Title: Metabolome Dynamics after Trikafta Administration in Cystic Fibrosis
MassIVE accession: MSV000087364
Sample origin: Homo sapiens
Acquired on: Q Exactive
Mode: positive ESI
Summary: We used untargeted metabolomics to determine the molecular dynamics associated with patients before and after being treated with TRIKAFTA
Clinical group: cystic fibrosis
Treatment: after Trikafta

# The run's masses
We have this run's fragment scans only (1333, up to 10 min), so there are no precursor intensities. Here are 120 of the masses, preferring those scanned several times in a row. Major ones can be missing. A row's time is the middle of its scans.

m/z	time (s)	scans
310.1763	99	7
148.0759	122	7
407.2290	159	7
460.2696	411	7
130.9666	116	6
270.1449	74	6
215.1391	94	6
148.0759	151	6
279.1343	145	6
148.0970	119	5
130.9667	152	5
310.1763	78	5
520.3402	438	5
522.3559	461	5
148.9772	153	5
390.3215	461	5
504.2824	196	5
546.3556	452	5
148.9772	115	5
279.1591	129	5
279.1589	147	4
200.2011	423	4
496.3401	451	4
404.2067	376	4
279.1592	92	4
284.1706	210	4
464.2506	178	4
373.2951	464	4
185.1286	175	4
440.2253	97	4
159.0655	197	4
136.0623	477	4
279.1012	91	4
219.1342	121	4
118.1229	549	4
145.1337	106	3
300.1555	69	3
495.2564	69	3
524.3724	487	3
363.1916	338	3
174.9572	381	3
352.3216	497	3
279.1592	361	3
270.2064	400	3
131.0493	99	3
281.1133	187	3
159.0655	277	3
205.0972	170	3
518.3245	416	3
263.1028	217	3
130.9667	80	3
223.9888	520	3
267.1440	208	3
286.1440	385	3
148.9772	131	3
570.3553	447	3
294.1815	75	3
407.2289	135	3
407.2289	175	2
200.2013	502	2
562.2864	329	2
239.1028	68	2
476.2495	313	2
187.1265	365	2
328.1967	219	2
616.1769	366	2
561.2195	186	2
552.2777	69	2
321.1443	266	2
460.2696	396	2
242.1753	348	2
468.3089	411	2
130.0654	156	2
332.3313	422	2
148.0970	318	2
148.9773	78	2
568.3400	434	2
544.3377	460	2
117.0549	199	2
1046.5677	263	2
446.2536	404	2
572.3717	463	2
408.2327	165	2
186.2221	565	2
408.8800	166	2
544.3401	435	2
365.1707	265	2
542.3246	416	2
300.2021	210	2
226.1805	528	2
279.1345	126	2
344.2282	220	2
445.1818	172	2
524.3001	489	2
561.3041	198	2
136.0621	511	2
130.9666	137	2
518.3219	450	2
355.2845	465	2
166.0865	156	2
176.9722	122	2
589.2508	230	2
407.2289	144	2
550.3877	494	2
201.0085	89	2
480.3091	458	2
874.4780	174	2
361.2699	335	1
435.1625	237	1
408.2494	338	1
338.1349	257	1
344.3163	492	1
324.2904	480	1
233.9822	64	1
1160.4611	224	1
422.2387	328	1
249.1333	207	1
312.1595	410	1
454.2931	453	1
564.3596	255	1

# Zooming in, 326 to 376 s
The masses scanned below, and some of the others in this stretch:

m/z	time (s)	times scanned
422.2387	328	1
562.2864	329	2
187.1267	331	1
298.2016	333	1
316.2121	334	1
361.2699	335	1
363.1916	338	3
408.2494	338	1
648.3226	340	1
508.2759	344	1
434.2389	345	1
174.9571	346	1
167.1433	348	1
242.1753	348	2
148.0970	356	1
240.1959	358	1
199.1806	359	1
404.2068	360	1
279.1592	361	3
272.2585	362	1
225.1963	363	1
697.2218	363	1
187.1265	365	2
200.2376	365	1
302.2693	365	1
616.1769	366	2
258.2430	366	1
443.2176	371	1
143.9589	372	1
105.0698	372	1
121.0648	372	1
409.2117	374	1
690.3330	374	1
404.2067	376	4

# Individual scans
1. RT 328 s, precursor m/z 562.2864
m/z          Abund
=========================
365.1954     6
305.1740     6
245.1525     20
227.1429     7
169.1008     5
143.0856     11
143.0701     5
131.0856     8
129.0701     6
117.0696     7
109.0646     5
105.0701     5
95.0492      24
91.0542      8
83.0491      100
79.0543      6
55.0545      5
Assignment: C26H44NO12+; most likely C26H40O12 as [M+NH4]+. No structure assigned.
Assigned peaks: m/z 55.0545 C4H7+ | m/z 79.0543 C6H7+ | m/z 83.0491 C5H7O+ | m/z 91.0542 C7H7+ | m/z 95.0492 C6H7O+ | m/z 105.0701 C8H9+ | m/z 109.0646 C7H9O+ | m/z 117.0696 C9H9+ | m/z 129.0701 C10H9+ | m/z 131.0856 C10H11+ | m/z 143.0701 C7H11O3+ | m/z 143.0856 C11H11+ | m/z 169.1008 C13H13+ | m/z 227.1429 C16H19O+ | m/z 305.1740 C18H25O4+ | m/z 365.1954 C20H29O6+

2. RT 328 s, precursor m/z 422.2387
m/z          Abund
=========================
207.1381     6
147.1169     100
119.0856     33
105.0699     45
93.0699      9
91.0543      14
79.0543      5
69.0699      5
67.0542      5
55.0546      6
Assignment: C19H36NO9+; most likely C19H32O9 as [M+NH4]+. No structure assigned.
Assigned peaks: m/z 55.0546 C4H7+ | m/z 67.0542 C5H7+ | m/z 69.0699 C5H9+ | m/z 79.0543 C6H7+ | m/z 91.0543 C7H7+ | m/z 93.0699 C7H9+ | m/z 105.0699 C8H9+ | m/z 119.0856 C9H11+ | m/z 147.1169 C11H15+ | m/z 207.1381 C13H19O2+

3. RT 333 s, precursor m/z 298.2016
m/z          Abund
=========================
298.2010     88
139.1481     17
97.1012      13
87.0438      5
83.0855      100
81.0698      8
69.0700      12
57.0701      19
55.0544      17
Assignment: Ion formula C16H28NO4+; adduct and structure open.
Assigned peaks: m/z 55.0544 C4H7+ | m/z 57.0701 C4H9+ | m/z 69.0700 C5H9+ | m/z 81.0698 C6H9+ | m/z 83.0855 C6H11+ | m/z 87.0438 C4H7O2+ | m/z 97.1012 C7H13+ | m/z 139.1481 C10H19+ | m/z 298.2010 precursor

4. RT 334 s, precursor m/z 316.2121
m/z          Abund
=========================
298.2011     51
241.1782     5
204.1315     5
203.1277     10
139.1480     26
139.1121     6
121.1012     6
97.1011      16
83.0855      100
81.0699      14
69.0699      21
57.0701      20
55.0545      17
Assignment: Ion formula C16H30NO5+; adduct and structure open. Likely class: Carboxylic acids and derivatives.
Assigned peaks: m/z 55.0545 C4H7+ | m/z 57.0701 C4H9+ | m/z 69.0699 C5H9+ | m/z 81.0699 C6H9+ | m/z 83.0855 C6H11+ | m/z 97.1011 C7H13+ | m/z 121.1012 C9H13+ | m/z 139.1121 C9H15O+ | m/z 139.1480 C10H19+ | m/z 203.1277 C10H19O4+ | m/z 298.2011 C16H28NO4+ loss of H2O

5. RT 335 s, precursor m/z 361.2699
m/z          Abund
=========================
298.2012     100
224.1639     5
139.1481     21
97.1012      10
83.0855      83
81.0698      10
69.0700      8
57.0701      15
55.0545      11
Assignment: Formula candidates: C18H37N2O5+, score 0.54. If right, neutral C18H36N2O5, [M+H]+. If C18H37N2O5+: assigned ions: 298.2012 C16H28NO4+, 139.1481 C10H19+, 97.1012 C7H13+, 83.0855 C6H11+, 81.0698 C6H9+, 69.0700 C5H9+, 57.0701 C4H9+, 55.0545 C4H7+.

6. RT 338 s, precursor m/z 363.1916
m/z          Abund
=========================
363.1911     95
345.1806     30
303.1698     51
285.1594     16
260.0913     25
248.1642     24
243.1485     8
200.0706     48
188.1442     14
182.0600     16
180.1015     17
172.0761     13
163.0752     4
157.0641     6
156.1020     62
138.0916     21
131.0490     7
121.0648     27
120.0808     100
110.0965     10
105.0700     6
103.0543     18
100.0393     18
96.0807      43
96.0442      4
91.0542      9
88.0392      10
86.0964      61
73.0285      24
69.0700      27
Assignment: Ion formula C19H27N2O5+; adduct and structure open. Likely class: Carboxylic acids and derivatives.
Assigned peaks: m/z 69.0700 C5H9+ | m/z 73.0285 C3H5O2+ | m/z 86.0964 C5H12N+ | m/z 88.0392 C3H6NO2+ | m/z 91.0542 C7H7+ | m/z 96.0442 C5H6NO+ | m/z 96.0807 C6H10N+ | m/z 100.0393 C4H6NO2+ | m/z 103.0543 C8H7+ | m/z 105.0700 C8H9+ | m/z 110.0965 C7H12N+ | m/z 120.0808 C8H10N+ | m/z 121.0648 C8H9O+ | m/z 131.0490 C9H7O+ | m/z 138.0916 C8H12NO+ | m/z 156.1020 C8H14NO2+ | m/z 157.0641 C11H9O+ | m/z 163.0752 C10H11O2+ | m/z 172.0761 C11H10NO+ | m/z 180.1015 C10H14NO2+ | m/z 182.0600 C12H8NO+ | m/z 188.1442 C13H18N+ | m/z 200.0706 C12H10NO2+ | m/z 243.1485 C15H19N2O+ | m/z 248.1642 C15H22NO2+ | m/z 260.0913 C14H14NO4+ | m/z 285.1594 C17H21N2O2+ loss of C2H6O3 | m/z 303.1698 C17H23N2O3+ loss of C2H4O2 | m/z 345.1806 C19H25N2O4+ loss of H2O | m/z 363.1911 precursor

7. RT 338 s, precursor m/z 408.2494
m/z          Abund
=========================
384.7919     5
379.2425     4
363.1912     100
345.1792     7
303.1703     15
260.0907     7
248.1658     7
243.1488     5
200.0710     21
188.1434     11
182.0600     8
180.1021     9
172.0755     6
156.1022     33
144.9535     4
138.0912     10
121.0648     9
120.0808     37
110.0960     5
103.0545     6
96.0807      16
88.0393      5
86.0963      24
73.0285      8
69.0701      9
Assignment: Neutral losses: C2H7N to 363.1912. Formula candidates: C21H34N3O5+, score 0.63. If right, neutral C21H33N3O5, [M+H]+. If C21H34N3O5+: fragments: 363.1912 C19H27N2O5+, 303.1703 C17H23N2O3+, 243.1488 C15H19N2O+, 200.0710 C12H10NO2+, 188.1434 C13H18N+, 182.0600 C12H8NO+, 180.1021 C10H14NO2+, 172.0755 C11H10NO+, 156.1022 C8H14NO2+, 138.0912 C8H12NO+, 121.0648 C8H9O+, 120.0808 C8H10N+, 110.0960 C7H12N+, 103.0545 C8H7+, 96.0807 C6H10N+, 88.0393 C3H6NO2+, 86.0963 C5H12N+, 73.0285 C3H5O2+, 69.0701 C5H9+.

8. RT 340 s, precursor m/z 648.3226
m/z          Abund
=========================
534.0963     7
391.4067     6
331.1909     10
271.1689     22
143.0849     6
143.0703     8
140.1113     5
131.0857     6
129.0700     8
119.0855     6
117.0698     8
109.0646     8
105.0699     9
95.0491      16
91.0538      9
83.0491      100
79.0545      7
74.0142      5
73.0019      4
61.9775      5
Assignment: Ion formula probably C30H50NO14+.
Assigned peaks: m/z 79.0545 C6H7+ | m/z 83.0491 C5H7O+ | m/z 91.0538 C7H7+ | m/z 95.0491 C6H7O+ | m/z 105.0699 C8H9+ | m/z 109.0646 C7H9O+ | m/z 117.0698 C9H9+ | m/z 119.0855 C9H11+ | m/z 129.0700 C10H9+ | m/z 131.0857 C10H11+ | m/z 143.0703 C7H11O3+ | m/z 143.0849 C11H11+ | m/z 271.1689 C18H23O2+ | m/z 331.1909 C20H27O4+

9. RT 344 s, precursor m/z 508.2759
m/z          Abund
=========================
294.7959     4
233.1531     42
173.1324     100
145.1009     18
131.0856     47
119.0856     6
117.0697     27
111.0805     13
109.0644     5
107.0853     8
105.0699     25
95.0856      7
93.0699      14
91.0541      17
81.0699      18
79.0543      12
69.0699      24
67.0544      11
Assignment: Formula candidates: C23H42NO11+, score 0.88. If right, neutral C23H38O11, [M+NH4]+. If C23H42NO11+: peaks explained: 233.1531 C15H21O2+, 173.1324 C13H17+, 145.1009 C11H13+, 131.0856 C10H11+, 119.0856 C9H11+, 117.0697 C9H9+, 111.0805 C7H11O+, 109.0644 C7H9O+, 107.0853 C8H11+, 105.0699 C8H9+, 95.0856 C7H11+, 93.0699 C7H9+, 91.0541 C7H7+, 81.0699 C6H9+, 79.0543 C6H7+, 69.0699 C5H9+, 67.0544 C5H7+.

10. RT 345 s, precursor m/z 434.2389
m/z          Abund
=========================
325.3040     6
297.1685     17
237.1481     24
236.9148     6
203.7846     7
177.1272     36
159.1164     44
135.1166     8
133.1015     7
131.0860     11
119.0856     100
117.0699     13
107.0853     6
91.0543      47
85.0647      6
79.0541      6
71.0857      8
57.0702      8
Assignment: C20H36NO9+; most likely C20H32O9 as [M+NH4]+. No structure assigned.
Assigned peaks: m/z 57.0702 C4H9+ | m/z 71.0857 C5H11+ | m/z 79.0541 C6H7+ | m/z 85.0647 C5H9O+ | m/z 91.0543 C7H7+ | m/z 107.0853 C8H11+ | m/z 117.0699 C9H9+ | m/z 119.0856 C9H11+ | m/z 131.0860 C10H11+ | m/z 133.1015 C10H13+ | m/z 135.1166 C10H15+ | m/z 159.1164 C12H15+ | m/z 177.1272 C12H17O+ | m/z 237.1481 C14H21O3+

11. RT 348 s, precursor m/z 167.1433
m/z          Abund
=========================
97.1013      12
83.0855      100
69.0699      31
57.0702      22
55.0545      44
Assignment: Ion formula C11H19O+; adduct and structure open.
Assigned peaks: m/z 55.0545 C4H7+ | m/z 57.0702 C4H9+ | m/z 69.0699 C5H9+ loss of C6H10O | m/z 83.0855 C6H11+ loss of C5H8O | m/z 97.1013 C7H13+ loss of C4H6O

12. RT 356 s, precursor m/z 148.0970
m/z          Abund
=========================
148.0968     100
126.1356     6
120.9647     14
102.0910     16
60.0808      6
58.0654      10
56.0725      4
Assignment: Ion formula C6H14NO3+; adduct and structure open.
Assigned peaks: m/z 58.0654 C3H8N+ loss of C3H6O3 | m/z 60.0808 C3H10N+ loss of C3H4O3 | m/z 102.0910 C5H12NO+ loss of CH2O2 | m/z 148.0968 precursor

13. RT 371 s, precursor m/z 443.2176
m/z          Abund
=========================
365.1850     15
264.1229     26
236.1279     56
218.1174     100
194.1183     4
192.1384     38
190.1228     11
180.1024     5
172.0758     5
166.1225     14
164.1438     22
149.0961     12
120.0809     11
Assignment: Ion formula probably C24H31N2O6+.
Assigned peaks: m/z 120.0809 C8H10N+ | m/z 149.0961 C10H13O+ | m/z 164.1438 C11H18N+ | m/z 166.1225 C10H16NO+ | m/z 172.0758 C11H10NO+ | m/z 180.1024 C10H14NO2+ | m/z 190.1228 C12H16NO+ | m/z 192.1384 C12H18NO+ | m/z 194.1183 C11H16NO2+ | m/z 218.1174 C13H16NO2+ | m/z 236.1279 C13H18NO3+ | m/z 264.1229 C14H18NO4+ | m/z 365.1850 C22H25N2O3+ loss of C2H6O3

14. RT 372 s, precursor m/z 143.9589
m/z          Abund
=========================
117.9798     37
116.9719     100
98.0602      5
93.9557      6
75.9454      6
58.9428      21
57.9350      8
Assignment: Likely inorganic or metal-containing ion.

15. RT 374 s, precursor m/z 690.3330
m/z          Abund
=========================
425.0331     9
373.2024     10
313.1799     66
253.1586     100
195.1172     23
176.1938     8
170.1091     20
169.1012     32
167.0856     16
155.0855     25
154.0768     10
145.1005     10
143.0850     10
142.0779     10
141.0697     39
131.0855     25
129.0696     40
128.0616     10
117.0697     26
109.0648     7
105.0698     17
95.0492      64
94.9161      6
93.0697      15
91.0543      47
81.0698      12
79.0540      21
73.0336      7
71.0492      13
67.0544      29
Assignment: C32H52NO15+; most likely C32H48O15 as [M+NH4]+. No structure assigned.
Assigned peaks: m/z 67.0544 C5H7+ | m/z 71.0492 C4H7O+ | m/z 79.0540 C6H7+ | m/z 81.0698 C6H9+ | m/z 91.0543 C7H7+ | m/z 93.0697 C7H9+ | m/z 95.0492 C6H7O+ | m/z 105.0698 C8H9+ | m/z 109.0648 C7H9O+ | m/z 117.0697 C9H9+ | m/z 128.0616 C10H8+• | m/z 129.0696 C10H9+ | m/z 131.0855 C10H11+ | m/z 141.0697 C11H9+ | m/z 143.0850 C11H11+ | m/z 145.1005 C11H13+ | m/z 154.0768 C12H10+• | m/z 155.0855 C12H11+ | m/z 167.0856 C13H11+ | m/z 169.1012 C13H13+ | m/z 170.1091 C13H14+• | m/z 195.1172 C15H15+ | m/z 253.1586 C18H21O+ | m/z 313.1799 C20H25O3+ | m/z 373.2024 C22H29O5+

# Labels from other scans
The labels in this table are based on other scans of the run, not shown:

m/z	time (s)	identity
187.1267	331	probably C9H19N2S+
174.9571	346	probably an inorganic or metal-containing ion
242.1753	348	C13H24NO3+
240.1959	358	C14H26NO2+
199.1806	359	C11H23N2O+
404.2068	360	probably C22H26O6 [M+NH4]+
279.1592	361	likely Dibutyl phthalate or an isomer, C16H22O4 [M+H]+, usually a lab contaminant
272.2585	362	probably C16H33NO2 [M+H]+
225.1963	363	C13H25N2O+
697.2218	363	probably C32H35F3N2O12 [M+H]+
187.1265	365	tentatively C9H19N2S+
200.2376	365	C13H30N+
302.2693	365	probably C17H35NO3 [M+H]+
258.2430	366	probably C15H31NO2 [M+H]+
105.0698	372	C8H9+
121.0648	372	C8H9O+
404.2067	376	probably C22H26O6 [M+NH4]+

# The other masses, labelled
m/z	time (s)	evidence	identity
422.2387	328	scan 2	probably C19H32O9 [M+NH4]+
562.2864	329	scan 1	probably C26H40O12 [M+NH4]+
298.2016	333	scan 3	C16H28NO4+
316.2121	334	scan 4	C16H30NO5+
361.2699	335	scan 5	no label
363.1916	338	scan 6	C19H27N2O5+
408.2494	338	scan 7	no label
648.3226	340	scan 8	tentatively C30H50NO14+
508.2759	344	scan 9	no label
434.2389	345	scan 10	probably C20H32O9 [M+NH4]+
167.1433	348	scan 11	C11H19O+
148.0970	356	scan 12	C6H14NO3+
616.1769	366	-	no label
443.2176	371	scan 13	tentatively C24H31N2O6+
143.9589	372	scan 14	probably an inorganic or metal-containing ion
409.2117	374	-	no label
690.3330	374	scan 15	probably C32H48O15 [M+NH4]+